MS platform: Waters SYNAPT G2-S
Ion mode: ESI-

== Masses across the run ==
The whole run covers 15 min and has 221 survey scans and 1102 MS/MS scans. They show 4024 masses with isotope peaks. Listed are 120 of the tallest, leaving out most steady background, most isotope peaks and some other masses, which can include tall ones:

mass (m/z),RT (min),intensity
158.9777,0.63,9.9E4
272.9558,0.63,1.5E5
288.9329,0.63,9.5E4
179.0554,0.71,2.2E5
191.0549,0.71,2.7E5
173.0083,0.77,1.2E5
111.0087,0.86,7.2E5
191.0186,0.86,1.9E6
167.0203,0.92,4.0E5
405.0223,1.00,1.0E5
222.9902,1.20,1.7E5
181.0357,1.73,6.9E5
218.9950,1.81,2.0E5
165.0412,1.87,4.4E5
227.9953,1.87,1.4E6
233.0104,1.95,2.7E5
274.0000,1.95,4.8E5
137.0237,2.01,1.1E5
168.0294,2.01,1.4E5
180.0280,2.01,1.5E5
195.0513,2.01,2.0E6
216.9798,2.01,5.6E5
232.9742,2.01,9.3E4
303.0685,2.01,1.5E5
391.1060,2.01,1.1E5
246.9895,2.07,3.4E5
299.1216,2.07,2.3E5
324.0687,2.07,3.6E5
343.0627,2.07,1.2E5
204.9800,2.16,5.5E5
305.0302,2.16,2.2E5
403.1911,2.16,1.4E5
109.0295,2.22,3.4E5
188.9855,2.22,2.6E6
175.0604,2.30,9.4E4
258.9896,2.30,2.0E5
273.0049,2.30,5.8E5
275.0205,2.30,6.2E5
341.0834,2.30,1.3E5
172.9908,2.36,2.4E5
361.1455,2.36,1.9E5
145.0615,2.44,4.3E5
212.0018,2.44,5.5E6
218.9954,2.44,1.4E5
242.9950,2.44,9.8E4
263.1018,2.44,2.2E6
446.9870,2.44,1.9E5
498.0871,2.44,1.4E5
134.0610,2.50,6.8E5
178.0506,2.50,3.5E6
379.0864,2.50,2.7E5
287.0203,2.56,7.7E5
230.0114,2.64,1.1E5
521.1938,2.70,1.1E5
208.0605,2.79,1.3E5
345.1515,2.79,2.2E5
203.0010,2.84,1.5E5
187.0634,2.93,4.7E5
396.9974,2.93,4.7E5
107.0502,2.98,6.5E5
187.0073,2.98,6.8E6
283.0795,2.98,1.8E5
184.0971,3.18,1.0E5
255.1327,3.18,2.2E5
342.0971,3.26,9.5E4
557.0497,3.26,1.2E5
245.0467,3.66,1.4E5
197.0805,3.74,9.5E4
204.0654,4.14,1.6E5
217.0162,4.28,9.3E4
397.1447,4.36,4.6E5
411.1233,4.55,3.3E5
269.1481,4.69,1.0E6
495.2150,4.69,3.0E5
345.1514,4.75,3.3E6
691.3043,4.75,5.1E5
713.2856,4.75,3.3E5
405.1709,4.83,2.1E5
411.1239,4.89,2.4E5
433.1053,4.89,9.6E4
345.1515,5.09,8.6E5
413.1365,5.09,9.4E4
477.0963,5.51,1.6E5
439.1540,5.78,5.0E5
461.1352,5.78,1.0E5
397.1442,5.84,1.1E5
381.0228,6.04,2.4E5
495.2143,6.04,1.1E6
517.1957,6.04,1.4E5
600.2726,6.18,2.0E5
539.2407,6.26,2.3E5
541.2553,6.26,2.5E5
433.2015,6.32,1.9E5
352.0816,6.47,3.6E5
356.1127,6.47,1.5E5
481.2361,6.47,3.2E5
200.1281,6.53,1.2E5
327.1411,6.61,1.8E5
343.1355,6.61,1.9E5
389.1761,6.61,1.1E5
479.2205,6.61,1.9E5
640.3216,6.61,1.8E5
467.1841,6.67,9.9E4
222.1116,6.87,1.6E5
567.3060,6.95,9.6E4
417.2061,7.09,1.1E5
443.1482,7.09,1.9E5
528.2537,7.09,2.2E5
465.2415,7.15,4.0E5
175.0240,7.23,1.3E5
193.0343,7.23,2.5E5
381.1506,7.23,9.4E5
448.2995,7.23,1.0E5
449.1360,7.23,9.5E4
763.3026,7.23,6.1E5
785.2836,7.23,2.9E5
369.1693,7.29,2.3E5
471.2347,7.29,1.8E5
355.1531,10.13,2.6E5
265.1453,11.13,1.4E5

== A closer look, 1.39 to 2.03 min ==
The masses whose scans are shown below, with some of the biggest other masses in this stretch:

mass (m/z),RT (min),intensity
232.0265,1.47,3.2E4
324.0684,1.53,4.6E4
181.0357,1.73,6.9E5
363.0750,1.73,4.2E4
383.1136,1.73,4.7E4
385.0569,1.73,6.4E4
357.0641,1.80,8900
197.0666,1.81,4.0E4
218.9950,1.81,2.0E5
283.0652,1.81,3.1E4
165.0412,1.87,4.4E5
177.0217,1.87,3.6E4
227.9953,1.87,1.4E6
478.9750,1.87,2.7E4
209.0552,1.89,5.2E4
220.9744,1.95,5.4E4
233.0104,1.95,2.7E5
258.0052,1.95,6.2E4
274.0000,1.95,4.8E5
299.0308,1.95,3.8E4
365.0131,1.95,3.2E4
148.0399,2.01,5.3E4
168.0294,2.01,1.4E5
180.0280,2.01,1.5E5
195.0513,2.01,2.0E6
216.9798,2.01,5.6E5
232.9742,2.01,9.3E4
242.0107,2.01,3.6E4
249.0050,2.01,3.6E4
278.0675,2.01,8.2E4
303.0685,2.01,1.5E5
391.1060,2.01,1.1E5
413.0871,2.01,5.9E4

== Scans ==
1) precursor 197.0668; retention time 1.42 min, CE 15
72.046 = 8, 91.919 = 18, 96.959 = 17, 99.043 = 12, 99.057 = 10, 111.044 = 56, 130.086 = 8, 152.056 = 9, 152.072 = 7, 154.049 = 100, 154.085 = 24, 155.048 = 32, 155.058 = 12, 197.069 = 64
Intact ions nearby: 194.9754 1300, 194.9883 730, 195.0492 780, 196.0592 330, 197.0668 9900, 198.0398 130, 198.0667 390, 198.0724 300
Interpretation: Ion formula probably C7H9N4O3-. A better scan would help confirm this. Confidence 0.72.
Assigned peaks: m/z 72.046 C3H6NO- (loss of C4H3N3O2) | m/z 99.057 C4H7N2O- (loss of C3H2N2O2) | m/z 155.058 C5H7N4O2- (loss of C2H2O) | m/z 197.069 precursor
Possible structures for C7H10N4O3 [M-H]- (probability): 1,3-dimethyl-4,5,7,9-tetrahydropurine-2,6,8-trione, CN1C(=O)C2NC(=O)NC2N(C)C1=O 12% | 6-Amino-5-formamido-1,3-dimethyluracil, Cn1c(N)c(NC=O)c(=O)n(C)c1=O 4% | something else 84%

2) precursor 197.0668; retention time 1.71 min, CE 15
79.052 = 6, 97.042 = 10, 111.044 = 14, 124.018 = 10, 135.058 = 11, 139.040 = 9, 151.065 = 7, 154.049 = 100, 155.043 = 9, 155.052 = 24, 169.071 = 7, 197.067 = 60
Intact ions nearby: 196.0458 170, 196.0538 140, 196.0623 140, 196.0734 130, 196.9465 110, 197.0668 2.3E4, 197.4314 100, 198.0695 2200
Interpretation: C7H9N4O3-; most likely C7H10N4O3 as [M-H]-. No structure assigned. A better scan would help confirm this. Confidence 0.92.
Assigned peaks: m/z 97.042 C4H5N2O- (loss of C3H4N2O2) | m/z 197.067 precursor
Possible structures for C7H10N4O3 [M-H]- (probability): CN(C=O)c1c(N)[nH]c(=O)n(C)c1=O 5% | CNc1[nH]c(=O)[nH]c(=O)c1N(C)C=O 5% | 6-Amino-5-(N-methylformylamino)-1-methyluracil, CN(C=O)c1c(N)n(C)c(=O)[nH]c1=O 4% | 6-Amino-5-formamido-1,3-dimethyluracil, Cn1c(N)c(NC=O)c(=O)n(C)c1=O 3% | something else 83%

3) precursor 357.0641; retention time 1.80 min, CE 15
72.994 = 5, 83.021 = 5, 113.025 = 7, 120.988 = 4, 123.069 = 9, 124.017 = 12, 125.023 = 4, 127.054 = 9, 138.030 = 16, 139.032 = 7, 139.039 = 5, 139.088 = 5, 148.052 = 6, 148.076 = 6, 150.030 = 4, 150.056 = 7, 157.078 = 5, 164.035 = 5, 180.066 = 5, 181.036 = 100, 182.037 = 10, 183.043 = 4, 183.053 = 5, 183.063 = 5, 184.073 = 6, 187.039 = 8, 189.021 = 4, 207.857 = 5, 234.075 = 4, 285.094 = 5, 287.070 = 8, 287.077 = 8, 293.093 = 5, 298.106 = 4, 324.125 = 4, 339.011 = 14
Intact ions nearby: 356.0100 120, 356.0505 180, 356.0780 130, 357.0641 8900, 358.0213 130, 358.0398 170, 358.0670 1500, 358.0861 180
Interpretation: Unassigned.

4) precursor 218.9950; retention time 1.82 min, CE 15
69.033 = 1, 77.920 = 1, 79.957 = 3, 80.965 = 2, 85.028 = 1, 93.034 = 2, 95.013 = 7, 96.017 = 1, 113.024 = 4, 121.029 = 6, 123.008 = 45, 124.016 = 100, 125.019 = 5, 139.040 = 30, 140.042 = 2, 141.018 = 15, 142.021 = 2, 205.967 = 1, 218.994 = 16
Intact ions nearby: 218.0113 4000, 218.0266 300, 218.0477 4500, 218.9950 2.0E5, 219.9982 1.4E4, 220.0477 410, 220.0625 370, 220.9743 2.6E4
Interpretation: C7H7O6S-; most likely C7H8O6S as [M-H]-. No structure assigned. Confidence 0.99. Likely class: Organic sulfuric acids and derivatives.
Assigned peaks: m/z 95.013 C5H3O2- (loss of C2H4O4S) | m/z 113.024 C5H5O3- (loss of C2H2O3S) | m/z 121.029 C7H5O2- (loss of H2O4S) | m/z 139.040 C7H7O3- (loss of SO3) | m/z 141.018 C6H5O4- (loss of CH2O2S)
Possible structures for C7H8O6S [M-H]- (probability): Methylpyrogallol sulfate 1, COc1cccc(O)c1OS(=O)(=O)O 9% | Methylpyrogallol sulfate 2, COc1cccc(OS(=O)(=O)O)c1O 7% | 2-methylpyrogallol sulfate, COc1c(O)cccc1OS(=O)(=O)O 4% | something else 80%

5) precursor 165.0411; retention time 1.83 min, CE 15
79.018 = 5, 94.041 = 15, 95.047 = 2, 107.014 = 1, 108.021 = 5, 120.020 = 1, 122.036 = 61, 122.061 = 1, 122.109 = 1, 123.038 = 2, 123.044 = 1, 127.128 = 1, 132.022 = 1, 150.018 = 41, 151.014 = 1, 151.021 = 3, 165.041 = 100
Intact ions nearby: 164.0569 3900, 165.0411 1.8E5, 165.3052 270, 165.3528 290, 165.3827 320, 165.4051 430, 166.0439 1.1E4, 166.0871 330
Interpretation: C6H5N4O2-; most likely C6H6N4O2 as [M-H]-. No structure assigned. Confidence 0.98.
Assigned peaks: m/z 94.041 C4H4N3- (loss of C2HNO2) | m/z 108.021 C4H2N3O- (loss of C2H3NO) | m/z 122.036 C5H4N3O- (loss of HNCO) | m/z 165.041 precursor
Possible structures for C6H6N4O2 [M-H]- (probability): 3-Methylxanthine, Cn1c(=O)[nH]c(=O)c2[nH]cnc21 40% | 7-methylxanthine, Cn1cnc2nc(O)nc(O)c21 6% | 4-methyl-1H-pyrazolo[4,5-d]pyrimidine-5,7-dione, Cn1c(=O)[nH]c(=O)c2[nH]ncc21 6% | 3-methyl-7,9-dihydropurine-6,8-dione, Cn1cnc(=O)c2[nH]c(=O)[nH]c21 5% | something else 43%

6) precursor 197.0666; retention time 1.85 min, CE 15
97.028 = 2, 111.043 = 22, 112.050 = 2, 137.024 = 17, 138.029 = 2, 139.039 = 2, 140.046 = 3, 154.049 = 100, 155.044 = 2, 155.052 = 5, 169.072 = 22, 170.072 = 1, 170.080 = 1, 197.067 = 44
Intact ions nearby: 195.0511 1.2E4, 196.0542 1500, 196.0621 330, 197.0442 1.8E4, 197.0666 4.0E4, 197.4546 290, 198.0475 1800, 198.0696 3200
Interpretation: C7H9N4O3-; most likely C7H10N4O3 as [M-H]-. No structure assigned. Confidence 0.98.
Assigned peaks: m/z 169.072 C6H9N4O2- (loss of CO) | m/z 197.067 precursor
Possible structures for C7H10N4O3 [M-H]- (probability): CN(C=O)c1c(N)[nH]c(=O)n(C)c1=O 6% | CNc1[nH]c(=O)[nH]c(=O)c1N(C)C=O 6% | 6-Amino-5-(N-methylformylamino)-1-methyluracil, CN(C=O)c1c(N)n(C)c(=O)[nH]c1=O 4% | 6-Amino-5-formamido-1,3-dimethyluracil, Cn1c(N)c(NC=O)c(=O)n(C)c1=O 3% | something else 81%

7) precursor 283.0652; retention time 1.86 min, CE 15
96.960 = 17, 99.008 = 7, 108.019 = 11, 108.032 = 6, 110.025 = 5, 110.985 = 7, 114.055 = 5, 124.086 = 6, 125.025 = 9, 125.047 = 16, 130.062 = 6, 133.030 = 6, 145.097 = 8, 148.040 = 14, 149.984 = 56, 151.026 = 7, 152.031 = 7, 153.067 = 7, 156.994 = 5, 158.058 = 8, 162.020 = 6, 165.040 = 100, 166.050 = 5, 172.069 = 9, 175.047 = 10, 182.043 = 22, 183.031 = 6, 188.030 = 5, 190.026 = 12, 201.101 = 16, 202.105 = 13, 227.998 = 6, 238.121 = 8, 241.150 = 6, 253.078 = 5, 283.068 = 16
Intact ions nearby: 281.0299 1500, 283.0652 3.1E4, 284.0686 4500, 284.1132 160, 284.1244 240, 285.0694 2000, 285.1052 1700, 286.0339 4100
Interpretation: Unknown.

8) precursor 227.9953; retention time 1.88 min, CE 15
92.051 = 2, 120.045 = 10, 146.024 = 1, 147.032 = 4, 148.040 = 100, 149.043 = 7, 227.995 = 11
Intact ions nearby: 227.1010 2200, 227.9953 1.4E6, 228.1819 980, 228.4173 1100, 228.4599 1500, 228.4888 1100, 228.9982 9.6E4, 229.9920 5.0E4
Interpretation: C8H6NO5S-; most likely C8H7NO5S as [M-H]-. No structure assigned. Confidence 0.99.
Assigned peaks: m/z 120.045 C7H6NO- (loss of CO4S) | m/z 148.040 C8H6NO2- (loss of SO3) | m/z 227.995 precursor
Possible structures for C8H7NO5S [M-H]- (probability): (2-oxo-1,3-dihydroindol-5-yl) hydrogen sulfate, O=C1Cc2cc(OS(=O)(=O)O)ccc2N1 22% | (5-hydroxy-1H-indol-6-yl) hydrogen sulfate, O=S(=O)(O)Oc1cc2[nH]ccc2cc1O 7% | O=C1Cc2ccc(OS(=O)(=O)O)cc2N1 (in silico) 4% | something else 67%

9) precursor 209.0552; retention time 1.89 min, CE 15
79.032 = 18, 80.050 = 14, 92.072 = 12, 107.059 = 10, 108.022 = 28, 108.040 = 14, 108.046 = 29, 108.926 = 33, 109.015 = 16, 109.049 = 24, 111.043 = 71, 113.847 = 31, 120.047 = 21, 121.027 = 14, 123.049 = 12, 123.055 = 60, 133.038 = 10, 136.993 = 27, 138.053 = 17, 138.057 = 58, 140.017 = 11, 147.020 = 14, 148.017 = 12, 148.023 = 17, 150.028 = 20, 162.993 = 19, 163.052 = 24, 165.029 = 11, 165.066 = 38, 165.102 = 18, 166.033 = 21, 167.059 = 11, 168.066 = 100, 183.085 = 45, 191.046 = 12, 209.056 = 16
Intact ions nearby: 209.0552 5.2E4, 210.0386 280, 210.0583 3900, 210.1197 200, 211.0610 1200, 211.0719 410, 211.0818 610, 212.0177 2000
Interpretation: Neutral losses: CO2 to 165.066, C3H2O3 to 123.055.

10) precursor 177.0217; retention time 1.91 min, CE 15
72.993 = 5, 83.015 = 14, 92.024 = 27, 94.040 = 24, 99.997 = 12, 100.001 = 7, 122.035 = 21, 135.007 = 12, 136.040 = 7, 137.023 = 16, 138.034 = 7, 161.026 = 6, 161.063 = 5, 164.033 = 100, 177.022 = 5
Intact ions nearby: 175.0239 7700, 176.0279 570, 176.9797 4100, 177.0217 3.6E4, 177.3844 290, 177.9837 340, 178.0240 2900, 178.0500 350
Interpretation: Ion formula probably C6H7O6-. What was isolated is the M+2 isotope of that ion.

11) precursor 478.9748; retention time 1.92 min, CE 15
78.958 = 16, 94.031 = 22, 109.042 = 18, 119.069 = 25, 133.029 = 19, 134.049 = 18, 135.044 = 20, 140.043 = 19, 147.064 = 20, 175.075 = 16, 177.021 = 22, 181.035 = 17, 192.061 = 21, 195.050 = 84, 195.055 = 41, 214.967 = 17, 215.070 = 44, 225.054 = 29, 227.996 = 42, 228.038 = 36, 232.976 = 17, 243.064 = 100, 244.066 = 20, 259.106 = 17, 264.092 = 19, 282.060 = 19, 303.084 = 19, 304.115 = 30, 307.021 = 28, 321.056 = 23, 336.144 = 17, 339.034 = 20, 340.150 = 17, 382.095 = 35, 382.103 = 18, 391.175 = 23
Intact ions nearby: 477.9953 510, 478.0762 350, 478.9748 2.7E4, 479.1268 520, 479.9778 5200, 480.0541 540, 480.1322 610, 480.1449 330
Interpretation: No annotation.

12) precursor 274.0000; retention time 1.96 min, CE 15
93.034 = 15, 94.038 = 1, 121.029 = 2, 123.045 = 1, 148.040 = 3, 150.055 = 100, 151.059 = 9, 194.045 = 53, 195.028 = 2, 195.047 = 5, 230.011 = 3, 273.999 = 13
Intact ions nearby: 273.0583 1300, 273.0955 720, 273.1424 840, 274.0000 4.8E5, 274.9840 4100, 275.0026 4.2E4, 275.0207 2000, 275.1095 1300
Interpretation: Comes out with scan 8, and together they fit one molecule, C8H7NO5S, as [M-H]- there and [M+HCOO]- here. Without that clue: C9H9NO7S, seen as [M-H]-. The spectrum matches 4-Hydroxyhippuric acid sulfate, O=C(O)CN=C(O)c1cccc(OS(=O)(=O)O)c1 (MSI level 2).
Assigned peaks: m/z 93.034 C6H5O- (loss of C3H3NO6S) | m/z 121.029 C7H5O2- (loss of C2H3NO5S) | m/z 123.045 C7H7O2- (loss of C2HNO5S) | m/z 148.040 C8H6NO2- (loss of CH2O5S) | m/z 150.055 C8H8NO2- (loss of CO5S) | m/z 194.045 C9H8NO4- from *Oc1cccc(C(O)=NCC(=O)O)c1

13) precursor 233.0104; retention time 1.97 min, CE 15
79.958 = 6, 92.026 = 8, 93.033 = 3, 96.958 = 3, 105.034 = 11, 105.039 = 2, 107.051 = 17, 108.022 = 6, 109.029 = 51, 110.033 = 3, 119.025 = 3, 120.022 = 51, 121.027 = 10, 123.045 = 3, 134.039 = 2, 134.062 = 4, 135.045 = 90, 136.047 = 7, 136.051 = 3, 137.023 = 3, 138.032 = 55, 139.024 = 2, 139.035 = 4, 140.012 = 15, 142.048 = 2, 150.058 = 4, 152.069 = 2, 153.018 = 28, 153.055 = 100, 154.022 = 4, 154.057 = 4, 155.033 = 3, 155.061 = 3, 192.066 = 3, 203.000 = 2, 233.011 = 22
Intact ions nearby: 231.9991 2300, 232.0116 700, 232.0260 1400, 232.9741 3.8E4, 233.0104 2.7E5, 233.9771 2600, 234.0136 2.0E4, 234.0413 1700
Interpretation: C8H9O6S-; most likely C8H10O6S as [M-H]-. No structure assigned. Confidence 0.98. Likely class: Organic sulfuric acids and derivatives.
Assigned peaks: m/z 105.034 C7H5O- (loss of CH4O5S) | m/z 107.051 C7H7O- (loss of CH2O5S) | m/z 109.029 C6H5O2- (loss of C2H4O4S) | m/z 135.045 C8H7O2- (loss of H2O4S) | m/z 153.018 C7H5O4- (loss of CH4O2S) | m/z 153.055 C8H9O3- (loss of SO3) | m/z 233.011 precursor
Possible structures for C8H10O6S [M-H]- (probability): vanillyl alcohol 4-sulfate, COc1cc(CO)ccc1OS(=O)(=O)O 47% | something else 53%

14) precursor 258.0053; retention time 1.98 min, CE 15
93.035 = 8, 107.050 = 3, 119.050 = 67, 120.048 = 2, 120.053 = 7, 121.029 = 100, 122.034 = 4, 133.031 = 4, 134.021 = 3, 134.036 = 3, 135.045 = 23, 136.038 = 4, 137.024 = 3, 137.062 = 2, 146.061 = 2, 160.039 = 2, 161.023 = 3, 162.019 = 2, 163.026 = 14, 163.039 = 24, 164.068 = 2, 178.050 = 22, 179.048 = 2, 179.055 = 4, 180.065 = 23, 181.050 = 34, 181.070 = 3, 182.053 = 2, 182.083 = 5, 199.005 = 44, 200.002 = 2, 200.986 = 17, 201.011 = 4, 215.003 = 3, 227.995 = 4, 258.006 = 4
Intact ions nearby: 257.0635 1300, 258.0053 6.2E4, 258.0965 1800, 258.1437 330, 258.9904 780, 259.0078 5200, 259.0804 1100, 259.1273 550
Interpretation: C9H8NO6S-; most likely C9H9NO6S as [M-H]-. No structure assigned. A better scan would help confirm this. Confidence 0.90.
Assigned peaks: m/z 93.035 C6H5O- (loss of C3H3NO5S) | m/z 119.050 C8H7O- (loss of CHNO5S) | m/z 121.029 C7H5O2- (loss of C2H3NO4S) | m/z 133.031 C8H5O2- (loss of CH3NO4S) | m/z 135.045 C8H7O2- (loss of CHNO4S) | m/z 163.039 C9H7O3- (loss of HNO3S) | m/z 178.050 C9H8NO3- (loss of SO3) | m/z 200.986 C7H5O5S- (loss of C2H3NO) | m/z 258.006 precursor

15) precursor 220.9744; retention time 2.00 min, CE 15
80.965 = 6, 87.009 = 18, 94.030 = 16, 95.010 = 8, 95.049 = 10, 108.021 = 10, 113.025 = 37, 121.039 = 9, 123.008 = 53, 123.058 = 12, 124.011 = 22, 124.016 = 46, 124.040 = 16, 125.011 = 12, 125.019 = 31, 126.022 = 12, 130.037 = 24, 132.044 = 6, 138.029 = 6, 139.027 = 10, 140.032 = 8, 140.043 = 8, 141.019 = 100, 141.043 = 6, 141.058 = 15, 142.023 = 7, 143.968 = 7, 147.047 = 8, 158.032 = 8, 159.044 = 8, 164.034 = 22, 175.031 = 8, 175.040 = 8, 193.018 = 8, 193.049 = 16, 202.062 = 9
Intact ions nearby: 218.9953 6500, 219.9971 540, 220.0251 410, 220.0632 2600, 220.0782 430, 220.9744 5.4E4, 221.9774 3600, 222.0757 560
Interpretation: Neutral losses: SO3 to 141.019. Ranked ion formulas (unconfirmed): C6H5O7S-, score 0.56. Top candidate: [M-H]- of C6H6O7S. Under C6H5O7S-: fragment formulas: 141.019 C6H5O4-, 113.025 C5H5O3-, 87.009 C3H3O3-, 80.965 HO3S-.

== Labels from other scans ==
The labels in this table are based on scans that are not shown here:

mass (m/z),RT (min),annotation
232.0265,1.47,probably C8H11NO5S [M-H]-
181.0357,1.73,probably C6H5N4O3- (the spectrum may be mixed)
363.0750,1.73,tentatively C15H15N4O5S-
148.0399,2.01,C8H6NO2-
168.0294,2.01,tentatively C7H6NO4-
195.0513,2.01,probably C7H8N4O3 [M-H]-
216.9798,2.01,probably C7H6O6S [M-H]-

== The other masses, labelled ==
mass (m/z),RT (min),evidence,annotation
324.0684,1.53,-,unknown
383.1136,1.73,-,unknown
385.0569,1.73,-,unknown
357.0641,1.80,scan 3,unknown
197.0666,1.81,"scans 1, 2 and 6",probably C7H10N4O3 [M-H]-
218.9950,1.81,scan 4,probably C7H8O6S [M-H]-
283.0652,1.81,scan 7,unknown
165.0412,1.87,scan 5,probably C6H6N4O2 [M-H]-
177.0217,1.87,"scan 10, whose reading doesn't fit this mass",unknown
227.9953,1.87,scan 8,probably C8H7NO5S [M-H]-
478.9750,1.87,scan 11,unknown
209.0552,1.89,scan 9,unknown
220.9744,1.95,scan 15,unknown
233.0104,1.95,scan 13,probably C8H10O6S [M-H]-
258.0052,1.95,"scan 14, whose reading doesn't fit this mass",unknown
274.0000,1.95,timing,probably [M+HCOO]- of the molecule that gives 227.9953 (C8H7NO5S)
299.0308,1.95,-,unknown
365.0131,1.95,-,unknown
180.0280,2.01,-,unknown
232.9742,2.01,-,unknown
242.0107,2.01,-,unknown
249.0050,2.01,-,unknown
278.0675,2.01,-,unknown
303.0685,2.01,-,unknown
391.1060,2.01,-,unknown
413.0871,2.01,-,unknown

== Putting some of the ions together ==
- At 1.87 min, 2 masses probably come from one molecule, C8H7NO5S: 227.9953 [M-H]- and 274.0000 [M+HCOO]-.